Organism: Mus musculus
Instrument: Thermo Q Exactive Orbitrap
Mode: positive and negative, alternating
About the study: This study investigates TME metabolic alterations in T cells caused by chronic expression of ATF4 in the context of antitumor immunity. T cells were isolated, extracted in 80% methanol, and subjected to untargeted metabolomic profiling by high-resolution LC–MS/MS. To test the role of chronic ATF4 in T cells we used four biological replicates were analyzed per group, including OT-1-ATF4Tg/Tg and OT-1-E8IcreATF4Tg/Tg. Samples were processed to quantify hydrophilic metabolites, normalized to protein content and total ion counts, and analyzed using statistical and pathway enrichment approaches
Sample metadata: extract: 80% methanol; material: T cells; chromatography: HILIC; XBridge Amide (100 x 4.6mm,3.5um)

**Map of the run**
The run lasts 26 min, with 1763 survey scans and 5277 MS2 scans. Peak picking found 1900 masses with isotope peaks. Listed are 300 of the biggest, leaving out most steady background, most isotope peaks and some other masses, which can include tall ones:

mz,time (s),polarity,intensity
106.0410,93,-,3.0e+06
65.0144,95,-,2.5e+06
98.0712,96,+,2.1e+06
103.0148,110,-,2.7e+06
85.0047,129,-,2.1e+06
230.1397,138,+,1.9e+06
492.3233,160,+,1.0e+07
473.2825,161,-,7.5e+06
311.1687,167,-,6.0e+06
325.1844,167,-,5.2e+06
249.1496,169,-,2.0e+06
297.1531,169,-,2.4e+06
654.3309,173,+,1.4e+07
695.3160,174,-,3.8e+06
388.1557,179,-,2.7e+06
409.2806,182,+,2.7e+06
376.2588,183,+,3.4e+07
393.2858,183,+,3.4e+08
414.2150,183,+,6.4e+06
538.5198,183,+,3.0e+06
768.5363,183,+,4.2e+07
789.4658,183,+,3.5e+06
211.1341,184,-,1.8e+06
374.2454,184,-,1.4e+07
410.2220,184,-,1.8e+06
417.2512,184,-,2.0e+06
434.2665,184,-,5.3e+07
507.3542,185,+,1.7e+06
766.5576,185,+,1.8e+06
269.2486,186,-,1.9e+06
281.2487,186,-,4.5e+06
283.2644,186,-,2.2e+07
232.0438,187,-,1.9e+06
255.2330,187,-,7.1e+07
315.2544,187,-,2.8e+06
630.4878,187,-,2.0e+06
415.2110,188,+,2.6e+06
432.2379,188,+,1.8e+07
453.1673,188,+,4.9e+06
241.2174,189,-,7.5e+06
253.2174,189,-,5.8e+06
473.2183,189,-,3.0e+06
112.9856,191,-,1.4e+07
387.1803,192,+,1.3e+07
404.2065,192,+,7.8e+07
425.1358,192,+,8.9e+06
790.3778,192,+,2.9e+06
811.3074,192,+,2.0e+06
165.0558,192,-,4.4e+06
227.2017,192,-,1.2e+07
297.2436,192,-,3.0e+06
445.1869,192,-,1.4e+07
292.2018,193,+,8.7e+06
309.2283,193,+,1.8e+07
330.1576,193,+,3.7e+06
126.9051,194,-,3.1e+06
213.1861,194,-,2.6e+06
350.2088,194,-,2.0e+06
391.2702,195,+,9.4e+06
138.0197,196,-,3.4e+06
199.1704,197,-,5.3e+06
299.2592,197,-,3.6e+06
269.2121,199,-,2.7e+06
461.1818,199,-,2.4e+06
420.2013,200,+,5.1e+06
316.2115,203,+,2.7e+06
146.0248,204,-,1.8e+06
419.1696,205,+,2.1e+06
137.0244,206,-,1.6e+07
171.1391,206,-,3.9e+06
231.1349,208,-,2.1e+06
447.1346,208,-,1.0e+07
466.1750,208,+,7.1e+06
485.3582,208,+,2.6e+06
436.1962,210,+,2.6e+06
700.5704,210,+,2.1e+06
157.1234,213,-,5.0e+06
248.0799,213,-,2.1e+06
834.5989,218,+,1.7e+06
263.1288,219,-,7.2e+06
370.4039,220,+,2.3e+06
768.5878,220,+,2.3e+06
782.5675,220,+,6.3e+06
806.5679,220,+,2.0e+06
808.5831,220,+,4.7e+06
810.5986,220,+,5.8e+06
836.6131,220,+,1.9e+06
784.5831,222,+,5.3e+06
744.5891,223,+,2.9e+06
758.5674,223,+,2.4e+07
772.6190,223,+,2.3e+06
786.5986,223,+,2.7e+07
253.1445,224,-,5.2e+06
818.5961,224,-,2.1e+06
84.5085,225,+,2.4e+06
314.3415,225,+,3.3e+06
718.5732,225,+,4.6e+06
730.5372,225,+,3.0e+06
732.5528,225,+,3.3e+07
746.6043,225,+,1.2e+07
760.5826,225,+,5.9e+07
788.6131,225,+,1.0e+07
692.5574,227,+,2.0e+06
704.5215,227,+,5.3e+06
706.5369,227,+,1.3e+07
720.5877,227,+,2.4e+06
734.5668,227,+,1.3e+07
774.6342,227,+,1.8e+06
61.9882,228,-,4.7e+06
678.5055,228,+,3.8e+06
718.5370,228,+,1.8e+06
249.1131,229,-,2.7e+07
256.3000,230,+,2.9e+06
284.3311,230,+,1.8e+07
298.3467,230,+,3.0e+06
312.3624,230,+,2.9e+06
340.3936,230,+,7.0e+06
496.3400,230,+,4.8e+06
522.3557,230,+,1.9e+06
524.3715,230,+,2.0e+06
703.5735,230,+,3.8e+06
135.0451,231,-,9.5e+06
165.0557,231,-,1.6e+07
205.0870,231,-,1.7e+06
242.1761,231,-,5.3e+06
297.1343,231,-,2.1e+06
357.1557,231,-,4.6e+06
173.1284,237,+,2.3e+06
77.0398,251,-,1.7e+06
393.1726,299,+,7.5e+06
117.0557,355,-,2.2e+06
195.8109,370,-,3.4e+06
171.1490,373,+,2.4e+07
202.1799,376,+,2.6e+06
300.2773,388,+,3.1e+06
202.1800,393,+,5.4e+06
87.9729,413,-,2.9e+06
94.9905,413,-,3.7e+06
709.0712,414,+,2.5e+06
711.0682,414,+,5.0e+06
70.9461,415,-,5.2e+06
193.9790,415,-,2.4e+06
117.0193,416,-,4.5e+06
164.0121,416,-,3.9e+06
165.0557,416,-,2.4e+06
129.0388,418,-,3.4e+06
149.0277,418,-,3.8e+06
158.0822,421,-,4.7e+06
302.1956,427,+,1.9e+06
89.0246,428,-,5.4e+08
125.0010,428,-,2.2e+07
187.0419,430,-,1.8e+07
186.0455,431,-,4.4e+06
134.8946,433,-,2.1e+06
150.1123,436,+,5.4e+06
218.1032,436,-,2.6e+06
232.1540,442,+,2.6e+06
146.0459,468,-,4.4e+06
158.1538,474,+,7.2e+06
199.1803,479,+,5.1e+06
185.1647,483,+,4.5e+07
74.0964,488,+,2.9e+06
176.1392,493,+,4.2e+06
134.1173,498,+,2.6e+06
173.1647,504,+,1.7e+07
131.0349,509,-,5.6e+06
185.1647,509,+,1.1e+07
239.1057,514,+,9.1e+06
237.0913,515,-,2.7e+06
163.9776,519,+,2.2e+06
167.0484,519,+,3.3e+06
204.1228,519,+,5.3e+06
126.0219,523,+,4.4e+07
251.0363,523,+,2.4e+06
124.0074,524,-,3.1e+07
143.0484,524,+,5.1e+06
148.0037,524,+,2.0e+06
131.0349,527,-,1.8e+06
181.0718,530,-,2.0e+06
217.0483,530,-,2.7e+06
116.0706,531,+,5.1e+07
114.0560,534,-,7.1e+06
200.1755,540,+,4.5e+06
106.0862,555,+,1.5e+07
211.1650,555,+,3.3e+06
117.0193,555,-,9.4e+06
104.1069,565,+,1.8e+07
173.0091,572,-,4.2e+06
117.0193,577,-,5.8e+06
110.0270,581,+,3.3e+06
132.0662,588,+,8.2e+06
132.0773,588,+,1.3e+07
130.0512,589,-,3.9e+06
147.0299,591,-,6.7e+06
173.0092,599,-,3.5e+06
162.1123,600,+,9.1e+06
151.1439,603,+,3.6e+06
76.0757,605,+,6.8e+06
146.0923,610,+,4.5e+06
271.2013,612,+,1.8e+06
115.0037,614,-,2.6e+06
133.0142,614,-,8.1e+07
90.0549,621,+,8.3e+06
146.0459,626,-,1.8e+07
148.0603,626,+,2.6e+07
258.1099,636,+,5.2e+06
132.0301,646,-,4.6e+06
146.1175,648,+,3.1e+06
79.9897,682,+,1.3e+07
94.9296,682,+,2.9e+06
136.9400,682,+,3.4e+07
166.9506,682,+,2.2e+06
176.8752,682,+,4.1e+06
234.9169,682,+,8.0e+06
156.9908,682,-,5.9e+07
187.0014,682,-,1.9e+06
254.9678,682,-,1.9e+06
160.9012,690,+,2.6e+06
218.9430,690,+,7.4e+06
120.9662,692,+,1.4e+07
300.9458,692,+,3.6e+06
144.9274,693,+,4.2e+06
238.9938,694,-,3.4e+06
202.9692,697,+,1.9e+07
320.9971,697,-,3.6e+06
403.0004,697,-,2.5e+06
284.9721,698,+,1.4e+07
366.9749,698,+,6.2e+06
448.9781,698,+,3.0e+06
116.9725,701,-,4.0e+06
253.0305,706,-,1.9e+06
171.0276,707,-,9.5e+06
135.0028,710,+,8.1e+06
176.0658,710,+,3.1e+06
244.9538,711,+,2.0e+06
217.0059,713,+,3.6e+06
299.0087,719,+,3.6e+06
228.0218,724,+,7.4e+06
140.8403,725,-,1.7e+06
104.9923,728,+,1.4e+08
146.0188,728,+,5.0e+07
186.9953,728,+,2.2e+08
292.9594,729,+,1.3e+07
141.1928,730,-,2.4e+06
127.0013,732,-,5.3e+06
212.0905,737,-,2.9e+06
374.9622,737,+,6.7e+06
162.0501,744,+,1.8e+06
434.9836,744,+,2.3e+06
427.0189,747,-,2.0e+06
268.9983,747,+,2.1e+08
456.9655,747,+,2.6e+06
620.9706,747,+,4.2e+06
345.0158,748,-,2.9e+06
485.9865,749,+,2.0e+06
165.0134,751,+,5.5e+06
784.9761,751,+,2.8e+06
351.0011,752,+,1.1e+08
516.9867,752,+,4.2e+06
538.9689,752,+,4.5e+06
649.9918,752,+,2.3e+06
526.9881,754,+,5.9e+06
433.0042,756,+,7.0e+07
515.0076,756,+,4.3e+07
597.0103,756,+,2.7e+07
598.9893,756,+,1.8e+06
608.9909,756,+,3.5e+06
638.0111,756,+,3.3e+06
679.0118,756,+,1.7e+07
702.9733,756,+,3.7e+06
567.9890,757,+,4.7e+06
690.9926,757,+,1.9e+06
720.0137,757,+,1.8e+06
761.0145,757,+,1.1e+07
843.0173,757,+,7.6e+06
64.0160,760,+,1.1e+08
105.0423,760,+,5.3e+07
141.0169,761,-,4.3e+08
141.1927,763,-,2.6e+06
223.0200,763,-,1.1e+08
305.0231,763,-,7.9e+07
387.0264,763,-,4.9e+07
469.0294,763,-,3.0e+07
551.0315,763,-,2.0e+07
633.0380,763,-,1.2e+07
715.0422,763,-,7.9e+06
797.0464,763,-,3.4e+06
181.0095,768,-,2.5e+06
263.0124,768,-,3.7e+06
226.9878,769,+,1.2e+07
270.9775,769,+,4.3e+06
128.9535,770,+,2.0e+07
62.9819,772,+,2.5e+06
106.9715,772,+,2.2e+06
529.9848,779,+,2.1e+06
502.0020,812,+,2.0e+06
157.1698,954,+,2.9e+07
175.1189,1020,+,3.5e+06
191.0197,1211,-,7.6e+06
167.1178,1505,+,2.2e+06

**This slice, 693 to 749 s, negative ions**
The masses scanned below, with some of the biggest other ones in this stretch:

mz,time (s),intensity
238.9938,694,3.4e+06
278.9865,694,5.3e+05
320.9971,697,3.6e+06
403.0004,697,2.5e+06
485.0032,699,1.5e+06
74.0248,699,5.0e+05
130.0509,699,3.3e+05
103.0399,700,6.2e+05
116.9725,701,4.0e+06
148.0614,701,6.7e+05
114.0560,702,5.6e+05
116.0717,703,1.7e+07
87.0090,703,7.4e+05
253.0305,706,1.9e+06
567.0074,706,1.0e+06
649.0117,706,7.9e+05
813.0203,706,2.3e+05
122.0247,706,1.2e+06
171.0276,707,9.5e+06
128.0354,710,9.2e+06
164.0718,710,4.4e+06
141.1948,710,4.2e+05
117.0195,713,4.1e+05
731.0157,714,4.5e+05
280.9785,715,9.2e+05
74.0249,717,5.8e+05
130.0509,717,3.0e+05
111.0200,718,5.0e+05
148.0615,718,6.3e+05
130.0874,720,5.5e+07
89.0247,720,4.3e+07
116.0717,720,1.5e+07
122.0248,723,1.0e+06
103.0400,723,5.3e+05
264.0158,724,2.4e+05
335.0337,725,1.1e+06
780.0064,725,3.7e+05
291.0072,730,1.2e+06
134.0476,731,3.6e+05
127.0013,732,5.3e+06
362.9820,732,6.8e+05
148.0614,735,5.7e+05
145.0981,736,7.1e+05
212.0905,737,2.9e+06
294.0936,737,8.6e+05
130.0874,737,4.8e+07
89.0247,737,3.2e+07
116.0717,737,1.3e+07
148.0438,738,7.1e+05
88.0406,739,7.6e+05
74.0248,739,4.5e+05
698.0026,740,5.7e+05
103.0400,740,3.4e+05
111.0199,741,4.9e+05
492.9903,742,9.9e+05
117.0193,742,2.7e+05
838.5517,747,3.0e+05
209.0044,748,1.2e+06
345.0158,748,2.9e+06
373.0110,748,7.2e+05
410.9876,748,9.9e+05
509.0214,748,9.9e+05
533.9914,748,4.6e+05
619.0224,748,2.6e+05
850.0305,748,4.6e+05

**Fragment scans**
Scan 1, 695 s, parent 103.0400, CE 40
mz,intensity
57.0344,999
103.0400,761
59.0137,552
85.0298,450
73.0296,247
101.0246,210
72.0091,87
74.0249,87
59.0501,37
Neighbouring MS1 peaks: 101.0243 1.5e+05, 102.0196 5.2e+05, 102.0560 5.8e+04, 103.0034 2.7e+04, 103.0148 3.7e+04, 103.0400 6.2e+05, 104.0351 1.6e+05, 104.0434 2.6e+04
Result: The ion is C4H7O3-.
Peak assignments:
  57.0344 = C3H5O- (CH2O2 lost)
  59.0137 = C2H3O2- (C2H4O lost)
  73.0296 = C3H5O2- (CH2O lost)
  85.0298 = C4H5O2- (H2O lost)
  103.0400 = precursor

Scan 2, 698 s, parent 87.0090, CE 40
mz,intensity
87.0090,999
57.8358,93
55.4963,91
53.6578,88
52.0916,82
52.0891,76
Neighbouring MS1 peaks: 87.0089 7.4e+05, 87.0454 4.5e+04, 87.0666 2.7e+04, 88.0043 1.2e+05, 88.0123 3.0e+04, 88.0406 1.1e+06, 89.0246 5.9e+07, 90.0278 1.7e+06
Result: Tentative composition C3H3O3-. Possibly formed in the source.

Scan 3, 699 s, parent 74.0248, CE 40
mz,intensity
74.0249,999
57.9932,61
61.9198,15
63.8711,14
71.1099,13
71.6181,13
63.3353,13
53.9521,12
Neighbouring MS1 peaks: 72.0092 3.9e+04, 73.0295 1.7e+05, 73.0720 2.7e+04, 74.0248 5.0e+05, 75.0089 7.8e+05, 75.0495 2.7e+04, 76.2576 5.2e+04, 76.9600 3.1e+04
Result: Likely formula C2H5NO2 ([M-H]-, ion C2H4NO2-).

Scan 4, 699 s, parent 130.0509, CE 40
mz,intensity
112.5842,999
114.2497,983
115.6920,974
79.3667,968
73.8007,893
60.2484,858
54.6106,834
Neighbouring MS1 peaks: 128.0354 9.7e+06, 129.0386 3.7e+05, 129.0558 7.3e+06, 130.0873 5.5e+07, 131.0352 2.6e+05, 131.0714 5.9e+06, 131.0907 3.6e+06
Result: Tentative composition C5H8NO3-. A better scan would help confirm this. The spectrum may be mixed.

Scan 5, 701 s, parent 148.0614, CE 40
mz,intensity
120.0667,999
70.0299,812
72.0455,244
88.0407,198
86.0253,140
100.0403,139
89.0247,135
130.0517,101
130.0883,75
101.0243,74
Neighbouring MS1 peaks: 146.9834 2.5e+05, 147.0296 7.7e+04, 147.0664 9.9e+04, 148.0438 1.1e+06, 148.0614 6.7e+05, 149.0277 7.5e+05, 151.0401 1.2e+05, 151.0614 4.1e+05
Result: The ion is C5H10NO4-.
Peak assignments:
  70.0299 = C3H4NO- (C2H6O3 lost)
  72.0455 = C3H6NO- (C2H4O3 lost)
  86.0253 = C3H4NO2- (C2H6O2 lost)
  88.0407 = C3H6NO2- (C2H4O2 lost)
  89.0247 = C3H5O3- (C2H5NO lost)
  100.0403 = C4H6NO2- (CH4O2 lost)
  101.0243 = C4H5O3- (CH5NO lost)
  120.0667 = C4H10NO3- (CO lost)
  130.0517 = C5H8NO3- (H2O lost)

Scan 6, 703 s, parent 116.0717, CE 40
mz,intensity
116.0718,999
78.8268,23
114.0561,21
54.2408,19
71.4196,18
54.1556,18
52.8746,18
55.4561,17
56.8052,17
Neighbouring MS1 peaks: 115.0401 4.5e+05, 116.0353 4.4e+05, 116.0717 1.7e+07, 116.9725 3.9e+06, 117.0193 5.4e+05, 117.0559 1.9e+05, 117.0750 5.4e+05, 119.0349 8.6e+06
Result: The ion is C5H10NO2-. A better scan would help confirm this.

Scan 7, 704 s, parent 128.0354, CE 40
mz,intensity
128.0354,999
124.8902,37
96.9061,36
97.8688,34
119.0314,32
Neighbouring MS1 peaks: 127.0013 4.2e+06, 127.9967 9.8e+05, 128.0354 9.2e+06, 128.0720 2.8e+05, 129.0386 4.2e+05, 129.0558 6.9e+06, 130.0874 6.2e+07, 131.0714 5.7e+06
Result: Tentative composition C5H6NO3-.

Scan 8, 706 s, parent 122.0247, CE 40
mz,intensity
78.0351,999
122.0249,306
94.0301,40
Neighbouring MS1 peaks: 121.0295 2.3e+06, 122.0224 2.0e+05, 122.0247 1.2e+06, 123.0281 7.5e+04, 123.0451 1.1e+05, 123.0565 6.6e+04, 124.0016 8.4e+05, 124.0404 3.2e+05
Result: Likely formula C6H5NO2 ([M-H]-, ion C6H4NO2-).
Peak assignments:
  78.0351 = C5H4N- (CO2 lost)
  122.0249 = precursor
Structure candidates for C6H5NO2 [M-H]-, most likely first:
  nicotinic acid, O=C(O)c1cccnc1 (0.18)
  Isonicotinic acid, O=C(O)c1ccncc1 (0.10)
  none of these (0.72)

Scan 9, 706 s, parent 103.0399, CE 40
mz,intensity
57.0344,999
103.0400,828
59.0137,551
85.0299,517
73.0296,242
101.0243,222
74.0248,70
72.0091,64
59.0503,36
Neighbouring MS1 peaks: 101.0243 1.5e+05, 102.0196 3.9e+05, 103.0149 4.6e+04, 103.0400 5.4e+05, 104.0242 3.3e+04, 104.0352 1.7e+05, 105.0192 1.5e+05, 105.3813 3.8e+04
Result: The ion is C4H7O3-.
Peak assignments:
  57.0344 = C3H5O- (CH2O2 lost)
  59.0137 = C2H3O2- (C2H4O lost)
  73.0296 = C3H5O2- (CH2O lost)
  85.0299 = C4H5O2- (H2O lost)
  103.0400 = precursor

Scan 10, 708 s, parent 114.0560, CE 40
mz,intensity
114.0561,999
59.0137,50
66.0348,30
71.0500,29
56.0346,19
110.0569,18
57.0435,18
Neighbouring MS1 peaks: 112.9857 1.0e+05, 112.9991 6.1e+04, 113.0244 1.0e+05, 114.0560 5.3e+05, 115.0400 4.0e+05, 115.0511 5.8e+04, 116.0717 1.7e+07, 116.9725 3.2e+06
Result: Likely formula C5H9NO2 ([M-H]-, ion C5H8NO2-).
Peak assignments:
  59.0137 = C2H3O2- (C3H5N lost)
  66.0348 = C4H4N- (CH4O2 lost)
  71.0500 = C4H7O- (HNCO lost)
  114.0561 = precursor

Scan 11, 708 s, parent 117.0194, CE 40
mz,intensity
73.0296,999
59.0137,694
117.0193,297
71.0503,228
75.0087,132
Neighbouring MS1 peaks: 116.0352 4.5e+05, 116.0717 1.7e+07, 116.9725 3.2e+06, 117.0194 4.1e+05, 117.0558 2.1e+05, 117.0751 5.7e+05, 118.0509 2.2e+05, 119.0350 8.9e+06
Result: The ion is C4H5O4-.
Peak assignments:
  59.0137 = C2H3O2- (C2H2O2 lost)
  73.0296 = C3H5O2- (CO2 lost)
  75.0087 = C2H3O3- (C2H2O lost)
  117.0193 = precursor

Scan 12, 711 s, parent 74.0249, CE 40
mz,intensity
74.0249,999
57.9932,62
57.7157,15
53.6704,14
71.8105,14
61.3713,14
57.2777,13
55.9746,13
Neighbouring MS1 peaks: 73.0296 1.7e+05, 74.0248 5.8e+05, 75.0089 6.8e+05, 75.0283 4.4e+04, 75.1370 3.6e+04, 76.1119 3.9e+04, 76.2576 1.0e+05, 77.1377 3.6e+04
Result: Likely formula C2H5NO2 ([M-H]-, ion C2H4NO2-).

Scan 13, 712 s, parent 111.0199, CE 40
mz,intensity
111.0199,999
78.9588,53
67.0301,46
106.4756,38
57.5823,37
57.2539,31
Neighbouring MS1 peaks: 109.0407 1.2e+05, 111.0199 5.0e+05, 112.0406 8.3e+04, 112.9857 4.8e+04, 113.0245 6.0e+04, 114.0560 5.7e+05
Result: The ion is C4H3N2O2-. A better scan would help confirm this.

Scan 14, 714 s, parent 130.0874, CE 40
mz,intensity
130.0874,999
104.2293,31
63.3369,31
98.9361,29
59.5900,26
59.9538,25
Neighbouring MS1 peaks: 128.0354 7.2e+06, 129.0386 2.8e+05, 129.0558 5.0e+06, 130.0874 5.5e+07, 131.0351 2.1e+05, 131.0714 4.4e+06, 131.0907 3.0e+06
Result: Tentative composition C6H12NO2-. A better scan would help confirm this.

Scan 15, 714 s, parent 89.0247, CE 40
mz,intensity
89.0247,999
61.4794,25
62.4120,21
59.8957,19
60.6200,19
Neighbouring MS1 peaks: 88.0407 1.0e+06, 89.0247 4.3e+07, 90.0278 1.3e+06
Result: Tentative composition C3H5O3-. A better scan would help confirm this.

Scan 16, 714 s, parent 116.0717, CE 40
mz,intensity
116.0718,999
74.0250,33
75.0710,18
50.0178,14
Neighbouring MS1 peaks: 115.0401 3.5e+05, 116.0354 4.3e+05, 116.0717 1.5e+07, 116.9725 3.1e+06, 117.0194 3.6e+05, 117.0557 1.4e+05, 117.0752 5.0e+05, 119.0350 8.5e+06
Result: The ion is C5H10NO2-.
Peak assignments:
  74.0250 = C2H4NO2- (C3H6 lost)
  116.0718 = precursor

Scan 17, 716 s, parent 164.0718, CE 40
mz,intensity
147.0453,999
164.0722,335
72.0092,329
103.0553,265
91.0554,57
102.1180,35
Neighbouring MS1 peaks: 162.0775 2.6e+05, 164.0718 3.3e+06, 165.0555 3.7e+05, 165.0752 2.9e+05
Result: [M-H]- of C9H11NO2, probably Phenylalanine, NC(Cc1ccccc1)C(=O)O.
Peak assignments:
  72.0092 = C2H2NO2- (C7H8 lost)
  91.0554 = C7H7- (*Cc1ccccc1)
  103.0553 = C8H7- (CH3NO2 lost)
  147.0453 = C9H7O2- (NH3 lost)
  164.0722 = precursor
Structure candidates for C9H11NO2 [M-H]-, most likely first:
  Phenylalanine, NC(Cc1ccccc1)C(=O)O (0.74)
  none of these (0.26)

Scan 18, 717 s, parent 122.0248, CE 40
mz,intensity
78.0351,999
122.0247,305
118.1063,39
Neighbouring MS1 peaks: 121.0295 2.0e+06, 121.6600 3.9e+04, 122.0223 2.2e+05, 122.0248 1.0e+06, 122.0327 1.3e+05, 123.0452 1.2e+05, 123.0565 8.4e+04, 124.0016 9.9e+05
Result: Likely formula C6H5NO2 ([M-H]-, ion C6H4NO2-).
Peak assignments:
  78.0351 = C5H4N- (CO2 lost)
  122.0247 = precursor
Structure candidates for C6H5NO2 [M-H]-, most likely first:
  nicotinic acid, O=C(O)c1cccnc1 (0.40)
  Isonicotinic acid, O=C(O)c1ccncc1 (0.04)
  none of these (0.56)

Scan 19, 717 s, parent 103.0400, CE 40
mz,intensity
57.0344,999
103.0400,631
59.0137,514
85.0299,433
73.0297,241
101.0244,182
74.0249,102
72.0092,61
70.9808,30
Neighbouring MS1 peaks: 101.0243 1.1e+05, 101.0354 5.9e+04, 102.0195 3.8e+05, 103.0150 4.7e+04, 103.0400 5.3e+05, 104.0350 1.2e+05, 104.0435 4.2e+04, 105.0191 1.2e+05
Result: The ion is C4H7O3-.
Peak assignments:
  57.0344 = C3H5O- (CH2O2 lost)
  59.0137 = C2H3O2- (C2H4O lost)
  73.0297 = C3H5O2- (CH2O lost)
  85.0299 = C4H5O2- (H2O lost)
  103.0400 = precursor

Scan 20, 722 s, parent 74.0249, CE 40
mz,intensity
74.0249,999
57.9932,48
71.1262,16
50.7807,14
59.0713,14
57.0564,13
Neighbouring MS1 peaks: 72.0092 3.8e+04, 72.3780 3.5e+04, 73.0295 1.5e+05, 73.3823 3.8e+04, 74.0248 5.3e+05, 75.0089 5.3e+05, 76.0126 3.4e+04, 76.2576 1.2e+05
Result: Tentative composition C2H4NO2-.

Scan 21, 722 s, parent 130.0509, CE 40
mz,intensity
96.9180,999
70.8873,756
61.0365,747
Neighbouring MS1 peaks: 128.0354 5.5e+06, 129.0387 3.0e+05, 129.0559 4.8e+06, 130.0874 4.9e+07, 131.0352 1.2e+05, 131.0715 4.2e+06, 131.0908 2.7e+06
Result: The ion is C5H8NO3-. The spectrum may be mixed.

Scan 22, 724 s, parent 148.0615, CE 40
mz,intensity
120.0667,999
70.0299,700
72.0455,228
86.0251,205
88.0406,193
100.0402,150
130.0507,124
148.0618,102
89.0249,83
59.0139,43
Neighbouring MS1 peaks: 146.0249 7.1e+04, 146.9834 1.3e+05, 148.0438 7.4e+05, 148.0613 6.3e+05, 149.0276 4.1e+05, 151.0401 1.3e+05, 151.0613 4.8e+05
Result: The ion is C5H10NO4-.
Peak assignments:
  59.0139 = C2H3O2- (C3H7NO2 lost)
  70.0299 = C3H4NO- (C2H6O3 lost)
  72.0455 = C3H6NO- (C2H4O3 lost)
  86.0251 = C3H4NO2- (C2H6O2 lost)
  88.0406 = C3H6NO2- (C2H4O2 lost)
  89.0249 = C3H5O3- (C2H5NO lost)
  100.0402 = C4H6NO2- (CH4O2 lost)
  120.0667 = C4H10NO3- (CO lost)
  130.0507 = C5H8NO3- (H2O lost)
  148.0618 = precursor

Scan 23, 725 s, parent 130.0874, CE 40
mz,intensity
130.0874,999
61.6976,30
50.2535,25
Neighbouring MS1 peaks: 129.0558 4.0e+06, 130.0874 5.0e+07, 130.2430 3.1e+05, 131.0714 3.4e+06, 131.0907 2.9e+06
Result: Tentative composition C6H12NO2-. A better scan would help confirm this.

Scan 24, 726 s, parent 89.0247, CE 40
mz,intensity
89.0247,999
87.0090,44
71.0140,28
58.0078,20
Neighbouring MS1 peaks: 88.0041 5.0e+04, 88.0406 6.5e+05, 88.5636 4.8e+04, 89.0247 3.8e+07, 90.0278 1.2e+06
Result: Likely formula C3H6O3 ([M-H]-, ion C3H5O3-).

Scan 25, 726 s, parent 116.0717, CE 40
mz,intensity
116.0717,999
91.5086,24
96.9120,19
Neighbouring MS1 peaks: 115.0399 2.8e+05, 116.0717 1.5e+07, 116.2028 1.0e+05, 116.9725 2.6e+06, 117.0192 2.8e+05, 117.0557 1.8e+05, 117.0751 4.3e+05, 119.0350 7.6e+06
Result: The ion is C5H10NO2-. A better scan would help confirm this.

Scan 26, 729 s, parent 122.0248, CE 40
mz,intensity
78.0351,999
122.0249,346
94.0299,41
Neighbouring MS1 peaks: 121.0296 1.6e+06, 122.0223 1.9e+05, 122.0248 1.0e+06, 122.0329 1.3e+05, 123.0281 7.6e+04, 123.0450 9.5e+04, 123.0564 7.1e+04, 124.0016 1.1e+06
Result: Likely formula C6H5NO2 ([M-H]-, ion C6H4NO2-).
Peak assignments:
  78.0351 = C5H4N- (CO2 lost)
  94.0299 = C5H4NO- (CO lost)
  122.0249 = precursor

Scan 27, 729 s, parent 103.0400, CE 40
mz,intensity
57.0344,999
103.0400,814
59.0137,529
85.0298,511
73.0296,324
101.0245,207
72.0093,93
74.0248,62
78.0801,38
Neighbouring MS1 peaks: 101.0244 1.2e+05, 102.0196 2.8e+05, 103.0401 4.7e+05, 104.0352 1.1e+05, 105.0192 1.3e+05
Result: The ion is C4H7O3-.
Peak assignments:
  57.0344 = C3H5O- (CH2O2 lost)
  59.0137 = C2H3O2- (C2H4O lost)
  73.0296 = C3H5O2- (CH2O lost)
  85.0298 = C4H5O2- (H2O lost)
  103.0400 = precursor

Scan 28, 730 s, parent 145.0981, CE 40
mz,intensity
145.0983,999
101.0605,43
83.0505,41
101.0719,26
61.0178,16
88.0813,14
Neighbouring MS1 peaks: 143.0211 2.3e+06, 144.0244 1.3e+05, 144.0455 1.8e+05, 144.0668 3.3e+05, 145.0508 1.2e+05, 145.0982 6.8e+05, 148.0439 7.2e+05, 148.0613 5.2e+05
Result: Likely formula C6H14N2O2 ([M-H]-, ion C6H13N2O2-).
Peak assignments:
  83.0505 = C5H7O- (CH6N2O lost)
  101.0605 = C5H9O2- (CH4N2 lost)
  101.0719 = C4H9N2O- (C2H4O lost)
  145.0983 = precursor
Structure candidates for C6H14N2O2 [M-H]-, most likely first:
  2-(hydrazinylmethyl)pentanoic acid, CCCC(CNN)C(=O)O (0.10)
  2-(hydrazinylmethyl)-3-methylbutanoic acid, CC(C)C(CNN)C(=O)O (0.03)
  none of these (0.87)

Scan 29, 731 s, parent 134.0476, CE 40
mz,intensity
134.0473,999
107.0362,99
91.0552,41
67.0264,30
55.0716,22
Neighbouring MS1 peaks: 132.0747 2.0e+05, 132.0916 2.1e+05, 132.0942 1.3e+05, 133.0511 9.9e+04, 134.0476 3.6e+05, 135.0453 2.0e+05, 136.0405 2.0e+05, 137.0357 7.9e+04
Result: Tentative composition C5H4N5-.
Peak assignments:
  107.0362 = C4H3N4- (HCN lost)
  134.0473 = precursor

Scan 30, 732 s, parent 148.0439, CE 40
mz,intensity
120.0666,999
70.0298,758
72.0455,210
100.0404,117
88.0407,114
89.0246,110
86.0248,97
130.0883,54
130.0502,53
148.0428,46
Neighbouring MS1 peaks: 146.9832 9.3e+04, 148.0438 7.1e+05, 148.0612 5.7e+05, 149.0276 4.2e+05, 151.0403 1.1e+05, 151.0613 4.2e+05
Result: The ion is C5H10NO2S-.
Peak assignments:
  70.0298 = C3H4NO- (C2H6OS lost)
  72.0455 = C3H6NO- (C2H4OS lost)
  86.0248 = C3H4NO2- (C2H6S lost)
  88.0407 = C3H6NO2- (C2H4S lost)
  100.0404 = C4H6NO2- (CH4S lost)
  148.0428 = precursor

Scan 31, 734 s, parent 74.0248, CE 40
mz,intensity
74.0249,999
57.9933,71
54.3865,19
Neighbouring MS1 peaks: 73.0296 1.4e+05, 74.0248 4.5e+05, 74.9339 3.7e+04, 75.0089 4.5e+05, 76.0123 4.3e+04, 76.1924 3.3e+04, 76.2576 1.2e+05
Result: [M-H]- of C2H5NO2, probably Acetohydroxamic acid, CC(=O)NO. A better scan would help confirm this.
Peak assignments:
  57.9933 = CNO2- (CH4 lost)
  74.0249 = precursor
Structure candidates for C2H5NO2 [M-H]-, most likely first:
  Acetohydroxamic acid, CC(=O)NO (0.75)
  none of these (0.25)

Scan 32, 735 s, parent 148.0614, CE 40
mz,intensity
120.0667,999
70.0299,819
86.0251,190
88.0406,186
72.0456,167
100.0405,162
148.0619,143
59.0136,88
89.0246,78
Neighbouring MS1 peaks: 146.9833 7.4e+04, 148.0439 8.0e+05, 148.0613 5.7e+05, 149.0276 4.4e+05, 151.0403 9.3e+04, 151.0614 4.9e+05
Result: The ion is C5H10NO4-.
Peak assignments:
  59.0136 = C2H3O2- (C3H7NO2 lost)
  70.0299 = C3H4NO- (C2H6O3 lost)
  72.0456 = C3H6NO- (C2H4O3 lost)
  86.0251 = C3H4NO2- (C2H6O2 lost)
  88.0406 = C3H6NO2- (C2H4O2 lost)
  89.0246 = C3H5O3- (C2H5NO lost)
  100.0405 = C4H6NO2- (CH4O2 lost)
  120.0667 = C4H10NO3- (CO lost)
  148.0619 = precursor

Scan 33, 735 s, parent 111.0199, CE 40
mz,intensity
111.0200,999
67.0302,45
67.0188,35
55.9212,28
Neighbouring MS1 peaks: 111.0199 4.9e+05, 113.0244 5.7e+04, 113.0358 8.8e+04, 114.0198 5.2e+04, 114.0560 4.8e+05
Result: The ion is C4H3N2O2-.

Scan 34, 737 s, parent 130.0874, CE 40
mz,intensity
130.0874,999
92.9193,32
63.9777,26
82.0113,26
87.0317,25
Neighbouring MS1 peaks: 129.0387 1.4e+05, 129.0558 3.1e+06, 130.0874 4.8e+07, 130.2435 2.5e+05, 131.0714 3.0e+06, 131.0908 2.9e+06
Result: Tentative composition C6H12NO2-.

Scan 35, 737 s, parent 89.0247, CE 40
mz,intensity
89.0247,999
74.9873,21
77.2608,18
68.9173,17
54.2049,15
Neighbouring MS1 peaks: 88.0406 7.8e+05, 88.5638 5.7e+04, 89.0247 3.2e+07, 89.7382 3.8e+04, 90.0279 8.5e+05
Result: Tentative composition C3H5O3-. A better scan would help confirm this.

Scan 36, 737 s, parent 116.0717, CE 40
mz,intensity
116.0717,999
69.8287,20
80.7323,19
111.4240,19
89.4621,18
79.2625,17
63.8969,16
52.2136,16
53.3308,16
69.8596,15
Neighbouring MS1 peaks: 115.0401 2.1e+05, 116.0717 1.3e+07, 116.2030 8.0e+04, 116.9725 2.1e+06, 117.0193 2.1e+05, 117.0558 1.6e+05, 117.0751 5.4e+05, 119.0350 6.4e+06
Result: Tentative composition C5H10NO2-. A better scan would help confirm this.

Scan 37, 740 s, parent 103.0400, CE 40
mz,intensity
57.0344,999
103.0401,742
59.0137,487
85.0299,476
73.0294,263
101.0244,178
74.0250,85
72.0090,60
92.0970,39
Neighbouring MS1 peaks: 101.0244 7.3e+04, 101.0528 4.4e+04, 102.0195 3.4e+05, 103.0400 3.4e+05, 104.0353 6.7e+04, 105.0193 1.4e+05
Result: The ion is C4H7O3-.
Peak assignments:
  57.0344 = C3H5O- (CH2O2 lost)
  59.0137 = C2H3O2- (C2H4O lost)
  73.0294 = C3H5O2- (CH2O lost)
  85.0299 = C4H5O2- (H2O lost)
  103.0401 = precursor

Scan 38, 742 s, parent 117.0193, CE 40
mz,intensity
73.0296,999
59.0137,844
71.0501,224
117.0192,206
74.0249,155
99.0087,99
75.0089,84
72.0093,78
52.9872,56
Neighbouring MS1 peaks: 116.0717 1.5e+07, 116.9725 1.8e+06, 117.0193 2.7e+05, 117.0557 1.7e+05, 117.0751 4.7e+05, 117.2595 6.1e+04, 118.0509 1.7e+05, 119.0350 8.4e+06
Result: Tentatively Succinic acid, O=C(O)CCC(=O)O (C4H6O4, [M-H]-). The spectrum may be mixed.
Peak assignments:
  59.0137 = C2H3O2- (C2H2O2 lost)
  73.0296 = C3H5O2- (CO2 lost)
  75.0089 = C2H3O3- (C2H2O lost)
  99.0087 = C4H3O3- (H2O lost)
  117.0192 = precursor
Structure candidates for C4H6O4 [M-H]-, most likely first:
  Succinic acid, O=C(O)CCC(=O)O (0.56)
  none of these (0.44)

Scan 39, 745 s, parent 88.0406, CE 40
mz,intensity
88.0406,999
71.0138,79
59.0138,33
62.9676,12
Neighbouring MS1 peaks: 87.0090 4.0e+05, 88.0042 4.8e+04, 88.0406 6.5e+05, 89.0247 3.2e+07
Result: The ion is C3H6NO2-.
Peak assignments:
  59.0138 = C2H3O2- (CH3N lost)
  71.0138 = C3H3O2- (NH3 lost)
  88.0406 = precursor

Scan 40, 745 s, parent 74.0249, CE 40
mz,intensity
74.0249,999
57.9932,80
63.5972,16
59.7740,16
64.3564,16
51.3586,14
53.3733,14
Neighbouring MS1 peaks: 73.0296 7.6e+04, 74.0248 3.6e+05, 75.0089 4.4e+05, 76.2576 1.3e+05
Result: [M-H]- of C2H5NO2, probably Acetohydroxamic acid, CC(=O)NO. A better scan would help confirm this.
Peak assignments:
  57.9932 = CNO2- (CH4 lost)
  74.0249 = precursor
Structure candidates for C2H5NO2 [M-H]-, most likely first:
  Acetohydroxamic acid, CC(=O)NO (0.75)
  none of these (0.25)

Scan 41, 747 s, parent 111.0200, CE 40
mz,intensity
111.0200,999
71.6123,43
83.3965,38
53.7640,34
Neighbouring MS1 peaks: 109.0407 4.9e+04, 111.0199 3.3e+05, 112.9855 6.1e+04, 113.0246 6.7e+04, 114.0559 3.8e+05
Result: The ion is C4H3N2O2-. A better scan would help confirm this.

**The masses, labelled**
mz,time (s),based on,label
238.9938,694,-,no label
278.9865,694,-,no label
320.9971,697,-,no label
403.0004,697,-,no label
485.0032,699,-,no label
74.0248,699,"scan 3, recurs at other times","probably C2H5NO2 [M-H]- (perhaps background, or a peak's tail)"
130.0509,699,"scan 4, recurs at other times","tentatively C5H8NO3- (the spectrum may be mixed) (perhaps background, or a peak's tail)"
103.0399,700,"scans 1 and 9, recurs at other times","C4H7O3- (perhaps background, or a peak's tail)"
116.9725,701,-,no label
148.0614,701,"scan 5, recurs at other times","C5H10NO4- (perhaps background, or a peak's tail)"
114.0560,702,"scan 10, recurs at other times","probably C5H9NO2 [M-H]- (perhaps background, or a peak's tail)"
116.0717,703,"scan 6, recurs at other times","probably C5H10NO2- (perhaps background, or a peak's tail)"
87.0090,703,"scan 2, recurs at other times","tentatively C3H3O3- (perhaps background, or a peak's tail)"
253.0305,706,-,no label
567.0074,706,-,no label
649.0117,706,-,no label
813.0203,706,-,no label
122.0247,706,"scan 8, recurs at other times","probably C6H5NO2 [M-H]- (perhaps background, or a peak's tail)"
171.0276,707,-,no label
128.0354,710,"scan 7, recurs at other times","tentatively C5H6NO3- (perhaps background, or a peak's tail)"
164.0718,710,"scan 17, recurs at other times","likely Phenylalanine, C9H11NO2 [M-H]- (perhaps background, or a peak's tail)"
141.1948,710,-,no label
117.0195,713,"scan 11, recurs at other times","C4H5O4- (perhaps background, or a peak's tail)"
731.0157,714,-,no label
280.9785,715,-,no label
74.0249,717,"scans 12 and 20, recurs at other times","probably C2H5NO2 [M-H]- (perhaps background, or a peak's tail)"
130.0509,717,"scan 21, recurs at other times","probably C5H8NO3- (the spectrum may be mixed) (perhaps background, or a peak's tail)"
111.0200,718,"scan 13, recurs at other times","probably C4H3N2O2- (perhaps background, or a peak's tail)"
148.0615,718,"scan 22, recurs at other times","C5H10NO4- (perhaps background, or a peak's tail)"
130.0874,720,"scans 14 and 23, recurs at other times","tentatively C6H12NO2- (perhaps background, or a peak's tail)"
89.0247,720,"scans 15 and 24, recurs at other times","probably C3H6O3 [M-H]- (perhaps background, or a peak's tail)"
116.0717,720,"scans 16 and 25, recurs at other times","C5H10NO2- (perhaps background, or a peak's tail)"
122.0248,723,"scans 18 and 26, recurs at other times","probably C6H5NO2 [M-H]- (perhaps background, or a peak's tail)"
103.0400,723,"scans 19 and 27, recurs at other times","C4H7O3- (perhaps background, or a peak's tail)"
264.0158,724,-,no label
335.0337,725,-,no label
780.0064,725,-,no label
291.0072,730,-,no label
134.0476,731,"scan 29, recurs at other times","tentatively C5H4N5- (perhaps background, or a peak's tail)"
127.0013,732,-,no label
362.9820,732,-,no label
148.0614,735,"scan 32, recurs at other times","C5H10NO4- (perhaps background, or a peak's tail)"
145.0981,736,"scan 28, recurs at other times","probably C6H14N2O2 [M-H]- (perhaps background, or a peak's tail)"
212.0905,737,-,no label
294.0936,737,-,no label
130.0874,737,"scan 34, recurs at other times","tentatively C6H12NO2- (perhaps background, or a peak's tail)"
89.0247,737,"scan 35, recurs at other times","tentatively C3H5O3- (perhaps background, or a peak's tail)"
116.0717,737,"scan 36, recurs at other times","tentatively C5H10NO2- (perhaps background, or a peak's tail)"
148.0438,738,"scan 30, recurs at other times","C5H10NO2S- (perhaps background, or a peak's tail)"
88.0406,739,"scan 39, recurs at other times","C3H6NO2- (perhaps background, or a peak's tail)"
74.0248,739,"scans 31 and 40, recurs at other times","likely Acetohydroxamic acid, C2H5NO2 [M-H]- (perhaps background, or a peak's tail)"
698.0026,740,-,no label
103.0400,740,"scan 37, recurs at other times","C4H7O3- (perhaps background, or a peak's tail)"
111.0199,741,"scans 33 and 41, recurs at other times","probably C4H3N2O2- (perhaps background, or a peak's tail)"
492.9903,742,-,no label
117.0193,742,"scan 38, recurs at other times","tentatively Succinic acid, C4H6O4 [M-H]- (the spectrum may be mixed) (perhaps background, or a peak's tail)"
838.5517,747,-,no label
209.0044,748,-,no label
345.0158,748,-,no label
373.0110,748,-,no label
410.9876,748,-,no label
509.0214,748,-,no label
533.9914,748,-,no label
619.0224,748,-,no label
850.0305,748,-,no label